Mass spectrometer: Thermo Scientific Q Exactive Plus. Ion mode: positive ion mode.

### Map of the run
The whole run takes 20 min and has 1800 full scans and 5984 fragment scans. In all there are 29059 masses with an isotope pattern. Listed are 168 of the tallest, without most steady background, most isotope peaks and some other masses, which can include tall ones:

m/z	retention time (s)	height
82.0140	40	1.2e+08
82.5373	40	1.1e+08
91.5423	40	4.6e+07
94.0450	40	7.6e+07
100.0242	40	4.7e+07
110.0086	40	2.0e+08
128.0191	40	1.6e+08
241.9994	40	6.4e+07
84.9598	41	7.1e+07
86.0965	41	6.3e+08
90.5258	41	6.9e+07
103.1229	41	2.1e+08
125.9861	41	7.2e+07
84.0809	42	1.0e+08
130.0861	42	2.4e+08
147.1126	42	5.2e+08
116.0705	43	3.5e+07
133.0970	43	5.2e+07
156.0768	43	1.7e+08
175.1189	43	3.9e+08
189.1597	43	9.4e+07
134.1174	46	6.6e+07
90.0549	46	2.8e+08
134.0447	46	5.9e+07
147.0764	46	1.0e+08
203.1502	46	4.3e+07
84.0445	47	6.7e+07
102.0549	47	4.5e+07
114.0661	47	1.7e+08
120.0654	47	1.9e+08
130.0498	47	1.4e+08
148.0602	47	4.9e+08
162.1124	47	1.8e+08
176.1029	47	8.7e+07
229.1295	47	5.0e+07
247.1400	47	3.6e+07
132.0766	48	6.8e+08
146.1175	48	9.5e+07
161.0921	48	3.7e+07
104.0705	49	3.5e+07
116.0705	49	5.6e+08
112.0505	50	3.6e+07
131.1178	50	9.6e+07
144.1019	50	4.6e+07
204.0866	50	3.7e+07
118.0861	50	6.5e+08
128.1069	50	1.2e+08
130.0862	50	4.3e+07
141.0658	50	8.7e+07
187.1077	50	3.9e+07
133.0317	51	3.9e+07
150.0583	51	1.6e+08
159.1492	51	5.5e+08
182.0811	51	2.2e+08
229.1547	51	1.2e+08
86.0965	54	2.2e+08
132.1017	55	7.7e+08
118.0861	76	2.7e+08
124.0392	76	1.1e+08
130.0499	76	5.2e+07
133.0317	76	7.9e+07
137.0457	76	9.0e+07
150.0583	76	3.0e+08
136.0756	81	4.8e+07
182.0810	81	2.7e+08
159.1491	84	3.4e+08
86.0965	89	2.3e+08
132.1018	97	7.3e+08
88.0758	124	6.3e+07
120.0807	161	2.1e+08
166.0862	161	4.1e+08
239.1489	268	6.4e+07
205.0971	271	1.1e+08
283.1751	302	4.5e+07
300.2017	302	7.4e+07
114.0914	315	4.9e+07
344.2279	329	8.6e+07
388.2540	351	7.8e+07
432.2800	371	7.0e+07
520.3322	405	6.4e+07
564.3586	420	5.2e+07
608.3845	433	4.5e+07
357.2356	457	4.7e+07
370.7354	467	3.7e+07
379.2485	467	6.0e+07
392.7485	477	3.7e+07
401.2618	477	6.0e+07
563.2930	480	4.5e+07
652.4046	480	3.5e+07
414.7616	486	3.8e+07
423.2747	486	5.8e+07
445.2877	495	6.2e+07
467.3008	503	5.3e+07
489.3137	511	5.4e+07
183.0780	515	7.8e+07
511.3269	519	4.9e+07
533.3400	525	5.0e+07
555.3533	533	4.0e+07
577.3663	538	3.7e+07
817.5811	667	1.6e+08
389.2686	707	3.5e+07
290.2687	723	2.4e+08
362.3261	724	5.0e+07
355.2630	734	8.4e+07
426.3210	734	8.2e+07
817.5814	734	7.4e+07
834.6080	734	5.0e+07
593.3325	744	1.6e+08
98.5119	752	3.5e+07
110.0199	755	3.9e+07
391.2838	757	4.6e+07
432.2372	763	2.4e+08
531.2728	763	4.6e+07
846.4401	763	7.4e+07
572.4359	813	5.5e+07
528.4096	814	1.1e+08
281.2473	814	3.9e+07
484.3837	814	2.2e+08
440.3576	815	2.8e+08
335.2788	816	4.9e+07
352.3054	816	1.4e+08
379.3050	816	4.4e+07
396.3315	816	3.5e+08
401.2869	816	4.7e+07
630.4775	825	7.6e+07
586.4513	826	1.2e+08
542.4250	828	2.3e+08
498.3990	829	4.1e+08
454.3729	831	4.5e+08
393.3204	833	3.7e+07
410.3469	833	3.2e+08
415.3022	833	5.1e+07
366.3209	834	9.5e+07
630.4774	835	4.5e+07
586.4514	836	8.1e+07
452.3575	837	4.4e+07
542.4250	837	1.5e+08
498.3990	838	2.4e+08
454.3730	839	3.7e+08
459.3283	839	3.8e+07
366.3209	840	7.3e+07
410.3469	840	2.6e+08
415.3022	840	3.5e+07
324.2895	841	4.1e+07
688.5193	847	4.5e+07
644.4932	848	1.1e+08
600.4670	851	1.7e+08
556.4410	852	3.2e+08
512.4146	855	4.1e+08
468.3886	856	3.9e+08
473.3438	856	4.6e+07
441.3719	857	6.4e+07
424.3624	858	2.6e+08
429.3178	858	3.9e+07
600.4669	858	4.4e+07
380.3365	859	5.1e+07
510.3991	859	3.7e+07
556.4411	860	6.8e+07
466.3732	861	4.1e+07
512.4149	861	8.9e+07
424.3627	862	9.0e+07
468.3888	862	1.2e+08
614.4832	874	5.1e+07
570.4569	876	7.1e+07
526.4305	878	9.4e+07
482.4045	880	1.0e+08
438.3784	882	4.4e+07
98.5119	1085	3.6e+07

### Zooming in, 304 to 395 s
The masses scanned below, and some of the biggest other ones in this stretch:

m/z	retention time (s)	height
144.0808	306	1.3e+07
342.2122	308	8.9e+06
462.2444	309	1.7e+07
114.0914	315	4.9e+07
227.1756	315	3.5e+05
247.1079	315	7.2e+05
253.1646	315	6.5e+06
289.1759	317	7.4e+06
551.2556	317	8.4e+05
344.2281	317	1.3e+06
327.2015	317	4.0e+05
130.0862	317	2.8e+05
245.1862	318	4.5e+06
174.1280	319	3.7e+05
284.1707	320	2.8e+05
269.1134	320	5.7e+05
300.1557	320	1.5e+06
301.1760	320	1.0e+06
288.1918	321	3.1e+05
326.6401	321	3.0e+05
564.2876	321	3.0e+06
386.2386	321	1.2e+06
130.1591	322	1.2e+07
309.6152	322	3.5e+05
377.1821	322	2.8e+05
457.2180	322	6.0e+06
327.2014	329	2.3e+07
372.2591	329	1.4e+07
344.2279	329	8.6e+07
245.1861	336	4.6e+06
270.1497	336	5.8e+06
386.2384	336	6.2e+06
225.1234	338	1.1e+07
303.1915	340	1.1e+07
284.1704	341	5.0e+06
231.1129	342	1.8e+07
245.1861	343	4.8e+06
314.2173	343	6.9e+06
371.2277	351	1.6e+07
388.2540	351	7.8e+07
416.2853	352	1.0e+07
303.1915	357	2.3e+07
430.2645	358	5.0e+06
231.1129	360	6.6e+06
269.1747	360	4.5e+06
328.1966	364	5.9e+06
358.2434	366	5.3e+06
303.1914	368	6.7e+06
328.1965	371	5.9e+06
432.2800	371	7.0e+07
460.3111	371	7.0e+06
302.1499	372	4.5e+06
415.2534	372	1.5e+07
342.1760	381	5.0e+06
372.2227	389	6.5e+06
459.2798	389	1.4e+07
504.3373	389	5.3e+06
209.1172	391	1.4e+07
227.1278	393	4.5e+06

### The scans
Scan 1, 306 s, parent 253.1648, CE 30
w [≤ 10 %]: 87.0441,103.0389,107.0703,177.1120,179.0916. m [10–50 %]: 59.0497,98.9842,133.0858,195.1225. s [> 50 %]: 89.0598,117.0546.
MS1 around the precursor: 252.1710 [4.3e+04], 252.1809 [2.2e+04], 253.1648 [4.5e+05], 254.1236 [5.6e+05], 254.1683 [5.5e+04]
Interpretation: Likely formula C11H24O6 ([M+H]+, ion C11H25O6+). Class: Organooxygen compounds.

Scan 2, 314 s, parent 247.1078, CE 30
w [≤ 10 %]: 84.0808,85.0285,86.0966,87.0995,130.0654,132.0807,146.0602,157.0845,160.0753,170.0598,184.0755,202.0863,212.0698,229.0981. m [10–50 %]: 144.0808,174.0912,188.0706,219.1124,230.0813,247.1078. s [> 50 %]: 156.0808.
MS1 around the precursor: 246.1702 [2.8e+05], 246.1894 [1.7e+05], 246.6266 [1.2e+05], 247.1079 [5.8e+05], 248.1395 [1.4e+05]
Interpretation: Likely formula C13H14N2O3 ([M+H]+, ion C13H15N2O3+).
Possible structures for C13H14N2O3 [M+H]+ (probability): O=C(O)C1Cc2c([nH]c3ccccc23)C(CO)N1: 0.43; 2-amino-5-(1H-indol-3-yl)-4-oxopentanoic acid, NC(CC(=O)Cc1c[nH]c2ccccc12)C(=O)O: 0.04; other: 0.53

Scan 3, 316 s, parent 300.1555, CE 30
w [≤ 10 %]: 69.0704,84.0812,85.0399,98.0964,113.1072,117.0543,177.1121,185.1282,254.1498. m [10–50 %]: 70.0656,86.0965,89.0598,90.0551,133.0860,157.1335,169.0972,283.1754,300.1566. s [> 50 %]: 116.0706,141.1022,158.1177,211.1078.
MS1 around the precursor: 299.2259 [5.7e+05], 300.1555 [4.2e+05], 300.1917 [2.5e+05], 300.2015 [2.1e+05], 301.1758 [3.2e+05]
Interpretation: Composition C13H22N3O5+; not identified further. This ion alone may not settle the call.

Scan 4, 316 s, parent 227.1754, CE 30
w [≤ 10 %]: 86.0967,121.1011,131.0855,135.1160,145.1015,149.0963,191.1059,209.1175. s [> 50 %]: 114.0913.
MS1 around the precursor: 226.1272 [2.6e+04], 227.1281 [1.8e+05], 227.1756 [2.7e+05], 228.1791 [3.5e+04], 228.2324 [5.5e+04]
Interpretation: Composition C12H23N2O2+; not identified further.

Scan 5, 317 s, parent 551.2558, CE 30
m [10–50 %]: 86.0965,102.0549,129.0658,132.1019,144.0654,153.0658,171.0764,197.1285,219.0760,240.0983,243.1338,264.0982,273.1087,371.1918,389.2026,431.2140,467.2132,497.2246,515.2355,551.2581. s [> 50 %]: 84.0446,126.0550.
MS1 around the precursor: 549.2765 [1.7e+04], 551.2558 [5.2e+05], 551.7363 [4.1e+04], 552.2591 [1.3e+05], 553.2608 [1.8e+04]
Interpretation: Likely formula C22H38N4O12 ([M+H]+, ion C22H39N4O12+).

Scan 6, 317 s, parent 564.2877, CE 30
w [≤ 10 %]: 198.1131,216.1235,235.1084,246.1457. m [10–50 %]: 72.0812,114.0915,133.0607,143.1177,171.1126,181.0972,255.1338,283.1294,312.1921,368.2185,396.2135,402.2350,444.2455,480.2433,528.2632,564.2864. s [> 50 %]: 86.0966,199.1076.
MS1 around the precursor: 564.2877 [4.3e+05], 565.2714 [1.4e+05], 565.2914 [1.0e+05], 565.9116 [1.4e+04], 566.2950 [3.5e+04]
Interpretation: Likely formula C23H41N5O11 ([M+H]+, ion C23H42N5O11+). Class: Carboxylic acids and derivatives.

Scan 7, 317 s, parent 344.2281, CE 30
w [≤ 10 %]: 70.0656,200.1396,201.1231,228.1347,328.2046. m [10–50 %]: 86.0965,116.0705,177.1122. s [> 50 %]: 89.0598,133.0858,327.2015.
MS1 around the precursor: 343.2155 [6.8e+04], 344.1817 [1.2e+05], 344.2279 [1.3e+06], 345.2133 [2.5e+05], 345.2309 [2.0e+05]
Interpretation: Best structure, with high confidence: heptaethylene glycol, OCCOCCOCCOCCOCCOCCOCCO (C14H30O8, [M+NH4]+). Class: Organooxygen compounds.
Possible structures for C14H30O8 [M+NH4]+ (probability): heptaethylene glycol, OCCOCCOCCOCCOCCOCCOCCO: 0.93; other: 0.07

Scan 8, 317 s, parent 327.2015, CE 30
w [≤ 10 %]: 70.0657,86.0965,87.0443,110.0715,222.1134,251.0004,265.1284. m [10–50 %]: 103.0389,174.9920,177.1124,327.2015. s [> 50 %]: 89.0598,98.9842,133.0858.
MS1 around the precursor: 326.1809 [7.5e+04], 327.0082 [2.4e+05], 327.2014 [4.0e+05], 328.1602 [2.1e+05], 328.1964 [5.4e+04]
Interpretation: Best structure, with high confidence: heptaethylene glycol, OCCOCCOCCOCCOCCOCCOCCO (C14H30O8, [M+H]+). Class: Organooxygen compounds.
Possible structures for C14H30O8 [M+H]+ (probability): heptaethylene glycol, OCCOCCOCCOCCOCCOCCOCCO: 0.93; other: 0.07

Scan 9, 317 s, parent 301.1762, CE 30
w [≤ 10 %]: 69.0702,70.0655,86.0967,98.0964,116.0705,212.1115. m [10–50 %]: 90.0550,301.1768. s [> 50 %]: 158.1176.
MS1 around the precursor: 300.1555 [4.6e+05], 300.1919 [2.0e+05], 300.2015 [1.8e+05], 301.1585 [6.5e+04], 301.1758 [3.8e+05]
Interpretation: Likely formula C14H24N2O5 ([M+H]+, ion C14H25N2O5+). Class: Carboxylic acids and derivatives.

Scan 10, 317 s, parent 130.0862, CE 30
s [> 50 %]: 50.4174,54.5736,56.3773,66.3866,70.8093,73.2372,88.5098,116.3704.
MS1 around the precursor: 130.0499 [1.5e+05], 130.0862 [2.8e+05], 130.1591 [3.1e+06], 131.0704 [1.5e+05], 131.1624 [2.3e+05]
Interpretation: Ion formula probably C6H12NO2+. Possibly formed in the source. Some main peaks are unassigned, so the spectrum may be mixed. The spectrum may be mixed.

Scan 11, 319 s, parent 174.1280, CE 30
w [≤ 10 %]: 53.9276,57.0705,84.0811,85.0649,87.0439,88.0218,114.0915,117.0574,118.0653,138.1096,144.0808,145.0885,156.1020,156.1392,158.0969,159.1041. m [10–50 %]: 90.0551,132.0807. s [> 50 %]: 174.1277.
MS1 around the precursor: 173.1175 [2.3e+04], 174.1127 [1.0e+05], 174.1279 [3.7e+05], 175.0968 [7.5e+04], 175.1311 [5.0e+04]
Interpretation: Fragment formulas: 132.0807 C9H10N+, 118.0653 C8H8N+. Composition C12H16N+; not identified further.
Possible structures for C12H15N [M+H]+ (probability): 2,2,4-Trimethyl-1,2-dihydroquinoline, CC1=CC(C)(C)Nc2ccccc21: 0.43; other: 0.57

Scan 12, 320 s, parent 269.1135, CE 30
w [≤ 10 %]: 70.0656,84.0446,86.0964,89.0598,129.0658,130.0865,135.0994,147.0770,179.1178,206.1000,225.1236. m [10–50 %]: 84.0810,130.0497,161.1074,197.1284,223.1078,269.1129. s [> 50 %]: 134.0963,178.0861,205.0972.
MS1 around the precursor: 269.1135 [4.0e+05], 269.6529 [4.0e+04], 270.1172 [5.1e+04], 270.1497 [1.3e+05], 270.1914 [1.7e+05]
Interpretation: Likely formula C12H16N2O5 ([M+H]+, ion C12H17N2O5+). Class: Carboxylic acids and derivatives.
Possible structures for C12H16N2O5 [M+H]+ (probability): NC(CCCCn1c(C=O)ccc1C(=O)O)C(=O)O (in silico): 0.18; other: 0.82

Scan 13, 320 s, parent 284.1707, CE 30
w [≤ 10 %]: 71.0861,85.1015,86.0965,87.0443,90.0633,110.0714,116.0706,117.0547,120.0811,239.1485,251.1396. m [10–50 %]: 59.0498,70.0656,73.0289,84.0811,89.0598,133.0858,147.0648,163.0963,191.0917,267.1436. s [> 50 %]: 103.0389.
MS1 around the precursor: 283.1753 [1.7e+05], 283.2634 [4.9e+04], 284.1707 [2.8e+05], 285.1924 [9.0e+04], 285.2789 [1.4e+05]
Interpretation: Composition C11H26NO7+; not identified further. Class: Carboxylic acids and derivatives.

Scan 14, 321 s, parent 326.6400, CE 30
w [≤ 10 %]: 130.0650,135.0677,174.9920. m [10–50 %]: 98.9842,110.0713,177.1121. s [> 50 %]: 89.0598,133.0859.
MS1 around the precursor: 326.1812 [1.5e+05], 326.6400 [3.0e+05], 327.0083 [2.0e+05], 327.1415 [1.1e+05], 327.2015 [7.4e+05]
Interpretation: Small ions: 110.0713 C5H8N3+, 89.0598 C4H9O2+. Commonly read as 110.0713 (histidine immonium), 89.0598 (polyethylene glycol unit), though other structures fit. No confident formula. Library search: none. The spectrum may be mixed.

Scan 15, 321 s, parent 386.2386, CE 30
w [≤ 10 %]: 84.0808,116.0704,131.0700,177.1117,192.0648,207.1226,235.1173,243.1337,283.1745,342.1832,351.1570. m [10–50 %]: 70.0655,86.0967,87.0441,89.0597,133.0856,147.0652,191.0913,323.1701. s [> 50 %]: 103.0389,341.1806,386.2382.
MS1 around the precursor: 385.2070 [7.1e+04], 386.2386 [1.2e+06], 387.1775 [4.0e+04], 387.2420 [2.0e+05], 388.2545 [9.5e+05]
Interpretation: Assigned ions: 341.1806 C14H29O9+, 103.0389 C4H7O3+. Composition C16H36NO9+; not identified further.

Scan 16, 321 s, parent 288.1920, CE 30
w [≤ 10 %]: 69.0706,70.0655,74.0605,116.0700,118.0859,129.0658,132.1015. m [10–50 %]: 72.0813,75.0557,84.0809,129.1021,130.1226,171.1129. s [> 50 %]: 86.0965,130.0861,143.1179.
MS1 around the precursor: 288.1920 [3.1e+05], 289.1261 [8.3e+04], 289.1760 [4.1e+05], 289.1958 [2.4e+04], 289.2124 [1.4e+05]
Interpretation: Likely formula C13H25N3O4 ([M+H]+, ion C13H26N3O4+). A better scan would help confirm this.
Possible structures for C13H25N3O4 [M+H]+ (probability): Gly-Ile-Val, CCC(C)C(NC(=O)CN)C(=O)NC(C(=O)O)C(C)C: 0.07; Gly-Val-Ile, CCC(C)C(NC(=O)C(NC(=O)CN)C(C)C)C(=O)O: 0.05; other: 0.88

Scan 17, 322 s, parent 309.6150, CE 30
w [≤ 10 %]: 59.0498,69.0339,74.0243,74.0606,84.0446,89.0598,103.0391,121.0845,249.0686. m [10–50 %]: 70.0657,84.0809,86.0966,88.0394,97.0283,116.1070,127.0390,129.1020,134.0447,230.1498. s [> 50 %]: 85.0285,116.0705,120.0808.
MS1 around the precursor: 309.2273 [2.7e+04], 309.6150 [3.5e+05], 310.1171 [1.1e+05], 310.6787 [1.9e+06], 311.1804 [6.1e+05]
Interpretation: Small ions: 88.0394 C3H6NO2+, 86.0966 C5H12N+, 85.0285 C4H5O2+, 84.0809 C5H10N+, 70.0657 C4H8N+. Commonly read as 86.0966 (leucine or isoleucine immonium), 84.0809 (lysine or pipecolate immonium), 70.0657 (proline immonium), though other structures fit. No confident formula. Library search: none.

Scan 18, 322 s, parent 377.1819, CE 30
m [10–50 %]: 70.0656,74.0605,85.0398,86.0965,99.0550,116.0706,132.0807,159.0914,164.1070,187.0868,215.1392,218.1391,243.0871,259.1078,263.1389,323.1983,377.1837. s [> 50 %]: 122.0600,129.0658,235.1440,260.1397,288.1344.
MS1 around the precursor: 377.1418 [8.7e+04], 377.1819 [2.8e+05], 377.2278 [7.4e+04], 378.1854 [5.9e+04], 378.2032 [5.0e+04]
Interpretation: Likely formula C18H24N4O5 ([M+H]+, ion C18H25N4O5+).
Possible structures for C18H24N4O5 [M+H]+ (probability): CC(NC(=O)C(Cc1c[nH]c2ccccc12)NC(=O)C(N)C(C)O)C(=O)O: 0.55; other: 0.45

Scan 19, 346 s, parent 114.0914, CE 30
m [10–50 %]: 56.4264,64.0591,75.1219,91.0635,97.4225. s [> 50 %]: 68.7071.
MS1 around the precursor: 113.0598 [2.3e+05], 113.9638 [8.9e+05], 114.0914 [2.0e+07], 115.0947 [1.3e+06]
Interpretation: Ion formula probably C6H12NO+. A better scan would help confirm this. Some main peaks are unassigned, so the spectrum may be mixed.

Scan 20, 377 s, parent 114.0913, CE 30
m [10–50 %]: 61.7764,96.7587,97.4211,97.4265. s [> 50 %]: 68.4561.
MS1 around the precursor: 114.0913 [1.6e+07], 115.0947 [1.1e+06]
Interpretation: Ion formula probably C6H12NO+. A better scan would help confirm this. Some main peaks are unassigned, so the spectrum may be mixed.

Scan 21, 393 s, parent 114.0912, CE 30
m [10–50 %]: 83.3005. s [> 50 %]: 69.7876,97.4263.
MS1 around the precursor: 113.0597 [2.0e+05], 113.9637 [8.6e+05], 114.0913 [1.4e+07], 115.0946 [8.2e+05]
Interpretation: Ion formula probably C6H12NO+. A better scan would help confirm this. Some main peaks are unassigned, so the spectrum may be mixed.

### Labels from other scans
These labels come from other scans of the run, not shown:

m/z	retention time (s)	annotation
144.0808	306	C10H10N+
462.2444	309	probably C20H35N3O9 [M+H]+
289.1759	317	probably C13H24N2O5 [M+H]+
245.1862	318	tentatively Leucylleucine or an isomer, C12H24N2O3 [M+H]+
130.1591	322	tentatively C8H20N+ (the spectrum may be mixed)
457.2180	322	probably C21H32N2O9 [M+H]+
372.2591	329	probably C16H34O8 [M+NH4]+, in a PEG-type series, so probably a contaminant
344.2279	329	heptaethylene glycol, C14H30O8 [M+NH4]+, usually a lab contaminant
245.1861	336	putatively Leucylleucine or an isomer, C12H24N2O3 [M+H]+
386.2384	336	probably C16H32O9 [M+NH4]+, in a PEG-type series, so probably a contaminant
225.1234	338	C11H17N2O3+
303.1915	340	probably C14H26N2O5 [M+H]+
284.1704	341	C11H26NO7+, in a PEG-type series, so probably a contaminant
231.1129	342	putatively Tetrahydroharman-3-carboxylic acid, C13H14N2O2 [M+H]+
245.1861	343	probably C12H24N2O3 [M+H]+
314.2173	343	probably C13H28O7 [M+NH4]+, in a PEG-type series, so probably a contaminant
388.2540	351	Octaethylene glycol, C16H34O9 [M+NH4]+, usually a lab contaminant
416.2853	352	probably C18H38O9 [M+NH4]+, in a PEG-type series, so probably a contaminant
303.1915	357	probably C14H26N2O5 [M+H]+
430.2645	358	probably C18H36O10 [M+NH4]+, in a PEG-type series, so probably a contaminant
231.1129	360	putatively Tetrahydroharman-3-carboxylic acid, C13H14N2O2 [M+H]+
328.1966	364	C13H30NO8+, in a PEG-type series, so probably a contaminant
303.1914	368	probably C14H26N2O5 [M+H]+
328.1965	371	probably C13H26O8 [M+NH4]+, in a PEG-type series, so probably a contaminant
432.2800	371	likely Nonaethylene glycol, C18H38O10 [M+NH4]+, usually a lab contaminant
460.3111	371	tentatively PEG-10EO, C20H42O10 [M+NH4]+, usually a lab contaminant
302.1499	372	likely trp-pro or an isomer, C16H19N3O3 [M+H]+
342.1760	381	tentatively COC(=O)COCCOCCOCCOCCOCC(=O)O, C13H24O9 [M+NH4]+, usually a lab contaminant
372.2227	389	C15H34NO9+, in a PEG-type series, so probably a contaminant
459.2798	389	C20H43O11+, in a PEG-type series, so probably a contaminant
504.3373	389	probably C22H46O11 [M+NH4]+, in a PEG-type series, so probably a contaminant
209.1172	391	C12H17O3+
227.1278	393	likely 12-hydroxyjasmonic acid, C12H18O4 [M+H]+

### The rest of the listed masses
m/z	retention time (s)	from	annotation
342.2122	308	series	probably a PEG-type polymer or detergent, one of a series 44.026 Da apart in neutral mass
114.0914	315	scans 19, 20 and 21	tentatively C6H12NO+ (the spectrum may be mixed)
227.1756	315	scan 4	C12H23N2O2+
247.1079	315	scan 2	probably C13H14N2O3 [M+H]+
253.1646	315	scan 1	probably C11H24O6 [M+H]+
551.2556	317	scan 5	probably C22H38N4O12 [M+H]+
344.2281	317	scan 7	heptaethylene glycol, C14H30O8 [M+NH4]+, usually a lab contaminant
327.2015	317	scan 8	heptaethylene glycol, C14H30O8 [M+H]+, usually a lab contaminant
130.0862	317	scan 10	tentatively C6H12NO2+ (the spectrum may be mixed)
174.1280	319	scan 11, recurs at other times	C12H16N+ (perhaps background, or a peak's tail)
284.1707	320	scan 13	C11H26NO7+
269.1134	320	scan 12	probably C12H16N2O5 [M+H]+
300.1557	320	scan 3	probably C13H22N3O5+
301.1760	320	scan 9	probably C14H24N2O5 [M+H]+
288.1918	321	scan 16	probably C13H25N3O4 [M+H]+
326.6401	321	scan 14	no label
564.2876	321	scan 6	probably C23H41N5O11 [M+H]+
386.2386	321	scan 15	C16H36NO9+
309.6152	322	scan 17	no label
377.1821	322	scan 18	probably C18H24N4O5 [M+H]+
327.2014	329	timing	probably [M+H]+ of the molecule that gives 344.2279 (heptaethylene glycol), usually a lab contaminant
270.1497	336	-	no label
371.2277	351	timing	probably [M+H]+ of the molecule that gives 388.2540 (Octaethylene glycol), usually a lab contaminant
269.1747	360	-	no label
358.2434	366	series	probably a PEG-type polymer or detergent, one of a series 44.026 Da apart in neutral mass
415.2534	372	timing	probably [M+H]+ of the molecule that gives 432.2800 (likely Nonaethylene glycol), usually a lab contaminant

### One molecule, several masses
- At 329 s, 2 masses probably come from one molecule, heptaethylene glycol (C14H30O8), usually a lab contaminant: 344.2279 [M+NH4]+ and 327.2014 [M+H]+.
- At 351 s, 2 masses probably come from one molecule, Octaethylene glycol (C16H34O9), usually a lab contaminant: 388.2540 [M+NH4]+ and 371.2277 [M+H]+.
- At 371 s, 2 masses probably come from one molecule, likely Nonaethylene glycol (C18H38O10), usually a lab contaminant: 432.2800 [M+NH4]+ and 415.2534 [M+H]+.